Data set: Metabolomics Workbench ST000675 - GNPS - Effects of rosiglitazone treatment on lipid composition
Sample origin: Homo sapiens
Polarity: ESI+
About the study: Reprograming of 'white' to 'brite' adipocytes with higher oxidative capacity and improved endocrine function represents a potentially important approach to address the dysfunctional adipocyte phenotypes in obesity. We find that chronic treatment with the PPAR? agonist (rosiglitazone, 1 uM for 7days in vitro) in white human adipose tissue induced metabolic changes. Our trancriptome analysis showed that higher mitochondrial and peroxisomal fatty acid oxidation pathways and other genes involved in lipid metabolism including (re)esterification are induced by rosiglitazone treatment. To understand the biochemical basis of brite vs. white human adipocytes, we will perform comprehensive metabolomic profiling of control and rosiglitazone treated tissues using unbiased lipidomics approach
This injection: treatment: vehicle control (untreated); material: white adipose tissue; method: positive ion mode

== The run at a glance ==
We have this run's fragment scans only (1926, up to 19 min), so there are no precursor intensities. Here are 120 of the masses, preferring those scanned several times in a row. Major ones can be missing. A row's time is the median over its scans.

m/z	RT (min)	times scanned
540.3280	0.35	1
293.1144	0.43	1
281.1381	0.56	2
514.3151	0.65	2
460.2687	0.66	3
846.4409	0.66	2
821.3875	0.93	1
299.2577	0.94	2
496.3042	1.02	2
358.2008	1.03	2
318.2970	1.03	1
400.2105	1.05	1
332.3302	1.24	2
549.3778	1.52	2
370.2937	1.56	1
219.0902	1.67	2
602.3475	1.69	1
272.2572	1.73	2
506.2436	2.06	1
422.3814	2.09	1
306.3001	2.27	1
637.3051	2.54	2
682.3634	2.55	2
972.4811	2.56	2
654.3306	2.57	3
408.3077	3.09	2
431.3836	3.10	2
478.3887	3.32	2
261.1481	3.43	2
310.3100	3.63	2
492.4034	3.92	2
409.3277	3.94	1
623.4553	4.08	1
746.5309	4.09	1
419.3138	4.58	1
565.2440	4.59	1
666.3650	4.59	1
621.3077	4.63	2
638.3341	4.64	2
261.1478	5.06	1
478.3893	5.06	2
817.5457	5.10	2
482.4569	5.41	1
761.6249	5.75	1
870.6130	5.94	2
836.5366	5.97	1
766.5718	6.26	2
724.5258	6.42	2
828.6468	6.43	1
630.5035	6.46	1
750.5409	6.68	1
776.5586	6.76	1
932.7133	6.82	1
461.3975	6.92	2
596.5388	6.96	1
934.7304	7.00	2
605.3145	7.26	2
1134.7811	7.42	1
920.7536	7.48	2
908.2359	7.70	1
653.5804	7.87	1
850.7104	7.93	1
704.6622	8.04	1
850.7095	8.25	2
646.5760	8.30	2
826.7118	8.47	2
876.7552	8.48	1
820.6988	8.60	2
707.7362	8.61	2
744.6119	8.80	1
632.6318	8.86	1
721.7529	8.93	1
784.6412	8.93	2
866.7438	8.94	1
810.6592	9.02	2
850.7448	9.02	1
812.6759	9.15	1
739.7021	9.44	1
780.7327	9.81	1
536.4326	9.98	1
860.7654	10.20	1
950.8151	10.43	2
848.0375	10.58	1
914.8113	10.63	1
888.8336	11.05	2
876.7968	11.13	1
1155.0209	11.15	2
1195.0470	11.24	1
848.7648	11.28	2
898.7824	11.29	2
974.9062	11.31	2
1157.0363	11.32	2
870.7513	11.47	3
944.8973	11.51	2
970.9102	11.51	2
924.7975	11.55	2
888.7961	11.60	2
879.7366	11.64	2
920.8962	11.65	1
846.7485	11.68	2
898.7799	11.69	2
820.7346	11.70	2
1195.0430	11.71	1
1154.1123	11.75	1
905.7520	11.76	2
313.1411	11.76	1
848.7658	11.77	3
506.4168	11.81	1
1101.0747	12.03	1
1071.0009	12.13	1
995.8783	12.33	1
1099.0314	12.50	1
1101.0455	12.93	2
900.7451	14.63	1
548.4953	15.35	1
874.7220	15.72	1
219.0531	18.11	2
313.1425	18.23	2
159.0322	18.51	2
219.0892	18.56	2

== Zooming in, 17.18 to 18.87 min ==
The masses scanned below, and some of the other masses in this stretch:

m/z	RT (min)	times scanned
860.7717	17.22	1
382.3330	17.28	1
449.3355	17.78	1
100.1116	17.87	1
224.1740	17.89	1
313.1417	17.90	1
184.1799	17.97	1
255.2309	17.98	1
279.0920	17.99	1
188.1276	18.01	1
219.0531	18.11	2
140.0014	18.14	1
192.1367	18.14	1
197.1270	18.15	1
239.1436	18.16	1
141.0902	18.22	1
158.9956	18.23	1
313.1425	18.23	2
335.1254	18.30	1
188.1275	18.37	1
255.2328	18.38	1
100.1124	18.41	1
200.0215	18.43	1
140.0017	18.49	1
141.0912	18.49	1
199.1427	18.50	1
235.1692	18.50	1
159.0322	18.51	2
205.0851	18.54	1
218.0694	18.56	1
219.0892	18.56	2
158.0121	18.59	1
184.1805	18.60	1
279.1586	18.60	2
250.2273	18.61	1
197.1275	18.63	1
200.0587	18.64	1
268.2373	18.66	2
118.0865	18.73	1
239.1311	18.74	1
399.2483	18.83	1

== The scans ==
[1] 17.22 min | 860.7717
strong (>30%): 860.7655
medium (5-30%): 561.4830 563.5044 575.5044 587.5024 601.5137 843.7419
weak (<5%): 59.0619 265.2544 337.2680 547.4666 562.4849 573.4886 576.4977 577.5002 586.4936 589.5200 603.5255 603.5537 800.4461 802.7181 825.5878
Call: Ion formula C54H102NO6+; adduct and structure open. Class: Glycerolipids.
Fragment ions: 265.2544 = C18H33O+; 563.5044 = C36H67O4+; 573.4886 = C37H65O4+; 575.5044 = C37H67O4+; 576.4977 = C36H66NO4+; 587.5024 = C38H67O4+; 589.5200 = C38H69O4+; 603.5255 = C38H69NO4+•; 603.5537 = C36H75O6+; 843.7419 = C54H99O6+; 860.7655 = C54H102NO6+ (precursor)

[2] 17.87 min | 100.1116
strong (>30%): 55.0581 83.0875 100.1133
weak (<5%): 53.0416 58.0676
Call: Ion formula C6H14N+; adduct and structure open.

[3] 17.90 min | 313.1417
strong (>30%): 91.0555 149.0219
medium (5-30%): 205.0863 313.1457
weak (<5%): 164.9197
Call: Tentative composition C19H21O4+. This scan alone may not settle the call.

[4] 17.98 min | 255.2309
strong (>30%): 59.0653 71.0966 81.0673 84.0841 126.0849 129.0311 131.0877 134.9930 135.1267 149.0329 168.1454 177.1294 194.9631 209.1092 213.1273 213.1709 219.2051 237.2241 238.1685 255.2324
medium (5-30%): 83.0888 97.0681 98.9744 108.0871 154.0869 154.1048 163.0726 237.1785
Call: Tentative composition C16H31O2+.

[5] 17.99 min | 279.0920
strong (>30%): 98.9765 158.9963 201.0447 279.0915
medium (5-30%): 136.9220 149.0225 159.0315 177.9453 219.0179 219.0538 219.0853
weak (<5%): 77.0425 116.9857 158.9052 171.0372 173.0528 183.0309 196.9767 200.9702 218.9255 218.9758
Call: Ion formula C18H16OP+; adduct and structure open. Some main peaks are unassigned, so the spectrum may be mixed.

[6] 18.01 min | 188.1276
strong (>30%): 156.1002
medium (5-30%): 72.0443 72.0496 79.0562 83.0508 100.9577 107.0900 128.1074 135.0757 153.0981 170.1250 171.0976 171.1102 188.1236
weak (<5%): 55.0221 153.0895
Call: Ion formula C9H18NO3+; adduct and structure open. This scan alone may not settle the call. Some main peaks are unassigned, so the spectrum may be mixed.

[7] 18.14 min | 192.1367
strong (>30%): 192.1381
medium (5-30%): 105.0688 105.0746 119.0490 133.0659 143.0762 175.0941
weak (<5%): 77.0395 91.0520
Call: Ion formula C12H18NO+; adduct and structure open.
Fragment ions: 77.0395 = C6H5+; 105.0688 = C8H9+; 119.0490 = C8H7O+; 133.0659 = C9H9O+; 192.1381 = C12H18NO+ (precursor)

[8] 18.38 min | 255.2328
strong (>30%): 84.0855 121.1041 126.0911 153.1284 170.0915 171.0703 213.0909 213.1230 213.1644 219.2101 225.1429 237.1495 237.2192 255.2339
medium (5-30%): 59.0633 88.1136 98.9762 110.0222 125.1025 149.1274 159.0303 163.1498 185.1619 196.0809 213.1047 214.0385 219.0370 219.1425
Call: Ion formula C16H31O2+; adduct and structure open. This scan alone may not settle the call.

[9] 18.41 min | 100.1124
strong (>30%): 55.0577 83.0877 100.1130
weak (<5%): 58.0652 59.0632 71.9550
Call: Ion formula C6H14N+; adduct and structure open.

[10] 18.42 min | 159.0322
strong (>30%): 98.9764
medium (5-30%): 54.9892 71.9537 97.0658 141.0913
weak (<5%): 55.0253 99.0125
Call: Likely inorganic or metal-containing ion. This scan alone may not settle the call.

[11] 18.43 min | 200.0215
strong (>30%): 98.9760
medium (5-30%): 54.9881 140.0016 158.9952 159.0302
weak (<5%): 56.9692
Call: Probably not a sample metabolite as such: calcium adduct ion, CaC6H10NO4+.

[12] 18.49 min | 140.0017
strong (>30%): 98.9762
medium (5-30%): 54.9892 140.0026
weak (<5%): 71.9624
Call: Likely inorganic or metal-containing ion.

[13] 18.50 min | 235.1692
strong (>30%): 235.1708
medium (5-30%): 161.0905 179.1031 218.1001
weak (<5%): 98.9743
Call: Tentative composition C15H23O2+. This scan alone may not settle the call.

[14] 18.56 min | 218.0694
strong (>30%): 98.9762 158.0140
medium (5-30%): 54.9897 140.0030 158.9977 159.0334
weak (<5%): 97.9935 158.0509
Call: Probably not a sample metabolite as such: calcium adduct ion, CaC7H16NO4+.

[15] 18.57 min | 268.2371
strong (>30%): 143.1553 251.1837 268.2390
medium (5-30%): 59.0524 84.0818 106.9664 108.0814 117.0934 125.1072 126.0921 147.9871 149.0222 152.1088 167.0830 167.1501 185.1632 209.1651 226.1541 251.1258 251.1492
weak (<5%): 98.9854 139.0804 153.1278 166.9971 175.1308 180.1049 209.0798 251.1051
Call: Tentative composition C15H30N3O+. This ion alone may not settle the call.
Fragment ions: 84.0818 = C5H10N+; 108.0814 = C7H10N+; 125.1072 = C7H13N2+; 126.0921 = C7H12NO+; 143.1553 = C8H19N2+; 153.1278 = C10H17O+; 209.1651 = C12H21N2O+; 268.2390 = C15H30N3O+ (precursor)

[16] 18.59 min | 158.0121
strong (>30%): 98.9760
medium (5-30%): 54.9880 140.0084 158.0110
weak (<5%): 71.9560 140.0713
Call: Likely inorganic or metal-containing ion.

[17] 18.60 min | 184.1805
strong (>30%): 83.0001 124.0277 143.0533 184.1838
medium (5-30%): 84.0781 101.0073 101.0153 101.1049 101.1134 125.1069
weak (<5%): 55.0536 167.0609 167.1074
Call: Losses from the precursor: C3H9N to 125.1069. Small ions: 125.1069 C7H13N2+, 55.0536 C4H7+.

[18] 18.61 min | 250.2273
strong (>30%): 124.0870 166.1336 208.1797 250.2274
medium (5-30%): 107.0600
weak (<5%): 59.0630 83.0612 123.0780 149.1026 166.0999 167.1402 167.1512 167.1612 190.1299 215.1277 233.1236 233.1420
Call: Ion C15H28N3+, likely [M+H]+ of C15H27N3; structure open.
Fragment ions: 83.0612 = C4H7N2+; 107.0600 = C6H7N2+; 124.0870 = C6H10N3+; 166.1336 = C9H16N3+; 208.1797 = C12H22N3+; 250.2274 = C15H28N3+ (precursor)

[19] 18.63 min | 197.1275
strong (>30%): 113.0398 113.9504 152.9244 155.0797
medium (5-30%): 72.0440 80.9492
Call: Small ions: 72.0440 C3H6NO+.

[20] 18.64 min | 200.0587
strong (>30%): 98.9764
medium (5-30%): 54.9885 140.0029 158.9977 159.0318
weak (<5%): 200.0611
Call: Probably not a sample metabolite as such: calcium adduct ion, CaC7H14NO3+.

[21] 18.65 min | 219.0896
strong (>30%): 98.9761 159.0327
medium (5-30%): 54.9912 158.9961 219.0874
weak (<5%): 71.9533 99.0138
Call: Likely metal adduct ion.

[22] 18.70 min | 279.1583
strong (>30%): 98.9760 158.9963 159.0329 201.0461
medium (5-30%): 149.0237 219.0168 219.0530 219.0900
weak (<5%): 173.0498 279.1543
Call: Probably not a sample metabolite as such: calcium adduct ion, CaC10H27N2O4+.

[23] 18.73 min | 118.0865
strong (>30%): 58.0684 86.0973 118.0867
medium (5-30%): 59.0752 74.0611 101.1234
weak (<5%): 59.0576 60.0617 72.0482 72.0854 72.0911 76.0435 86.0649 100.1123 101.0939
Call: Ion formula C5H12NO2+; adduct and structure open.

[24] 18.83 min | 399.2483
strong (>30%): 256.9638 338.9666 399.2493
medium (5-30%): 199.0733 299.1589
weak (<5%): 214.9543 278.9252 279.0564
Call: Tentative composition C18H40O7P+. Some main peaks are unassigned, so the spectrum may be mixed.

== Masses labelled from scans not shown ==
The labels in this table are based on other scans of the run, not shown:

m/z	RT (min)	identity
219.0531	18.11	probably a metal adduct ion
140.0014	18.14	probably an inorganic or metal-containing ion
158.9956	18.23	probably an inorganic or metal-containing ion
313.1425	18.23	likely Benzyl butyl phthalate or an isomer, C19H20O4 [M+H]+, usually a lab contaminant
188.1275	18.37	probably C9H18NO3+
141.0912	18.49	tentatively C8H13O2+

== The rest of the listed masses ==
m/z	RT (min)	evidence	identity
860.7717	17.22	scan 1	C54H102NO6+
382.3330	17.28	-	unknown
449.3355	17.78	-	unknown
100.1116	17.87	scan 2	probably C6H14N+
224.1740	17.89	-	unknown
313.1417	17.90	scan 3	tentatively C19H21O4+
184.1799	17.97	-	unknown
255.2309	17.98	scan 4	tentatively C16H31O2+
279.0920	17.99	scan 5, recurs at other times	probably C18H16OP+ (the spectrum may be mixed) (perhaps background, or a peak's tail)
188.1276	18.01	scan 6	probably C9H18NO3+ (the spectrum may be mixed)
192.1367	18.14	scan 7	C12H18NO+
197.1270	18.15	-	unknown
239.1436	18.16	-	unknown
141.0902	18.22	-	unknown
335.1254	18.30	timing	probably [M+Na]+ of the molecule that gives 313.1425 (likely Benzyl butyl phthalate or an isomer), usually a lab contaminant
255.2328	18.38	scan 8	probably C16H31O2+
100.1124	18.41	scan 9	probably C6H14N+
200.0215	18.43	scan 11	probably a calcium adduct ion
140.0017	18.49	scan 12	probably an inorganic or metal-containing ion
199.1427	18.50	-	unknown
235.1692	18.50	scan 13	tentatively C15H23O2+
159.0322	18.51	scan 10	probably an inorganic or metal-containing ion
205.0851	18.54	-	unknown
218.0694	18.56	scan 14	probably a calcium adduct ion
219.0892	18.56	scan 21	probably a metal adduct ion
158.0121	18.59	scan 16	probably an inorganic or metal-containing ion
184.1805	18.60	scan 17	unknown
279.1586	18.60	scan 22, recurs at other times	probably a calcium adduct ion (perhaps background, or a peak's tail)
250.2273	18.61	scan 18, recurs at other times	probably C15H27N3 [M+H]+ (perhaps background, or a peak's tail)
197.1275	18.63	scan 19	unknown
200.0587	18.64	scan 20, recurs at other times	probably a calcium adduct ion (perhaps background, or a peak's tail)
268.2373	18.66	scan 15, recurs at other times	tentatively C15H30N3O+ (perhaps background, or a peak's tail)
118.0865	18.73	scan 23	probably C5H12NO2+
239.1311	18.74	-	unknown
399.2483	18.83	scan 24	tentatively C18H40O7P+ (the spectrum may be mixed)

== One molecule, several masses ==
- At 18.23 min, 2 masses probably come from one molecule, likely Benzyl butyl phthalate or an isomer (C19H20O4), usually a lab contaminant: 313.1425 [M+H]+ and 335.1254 [M+Na]+.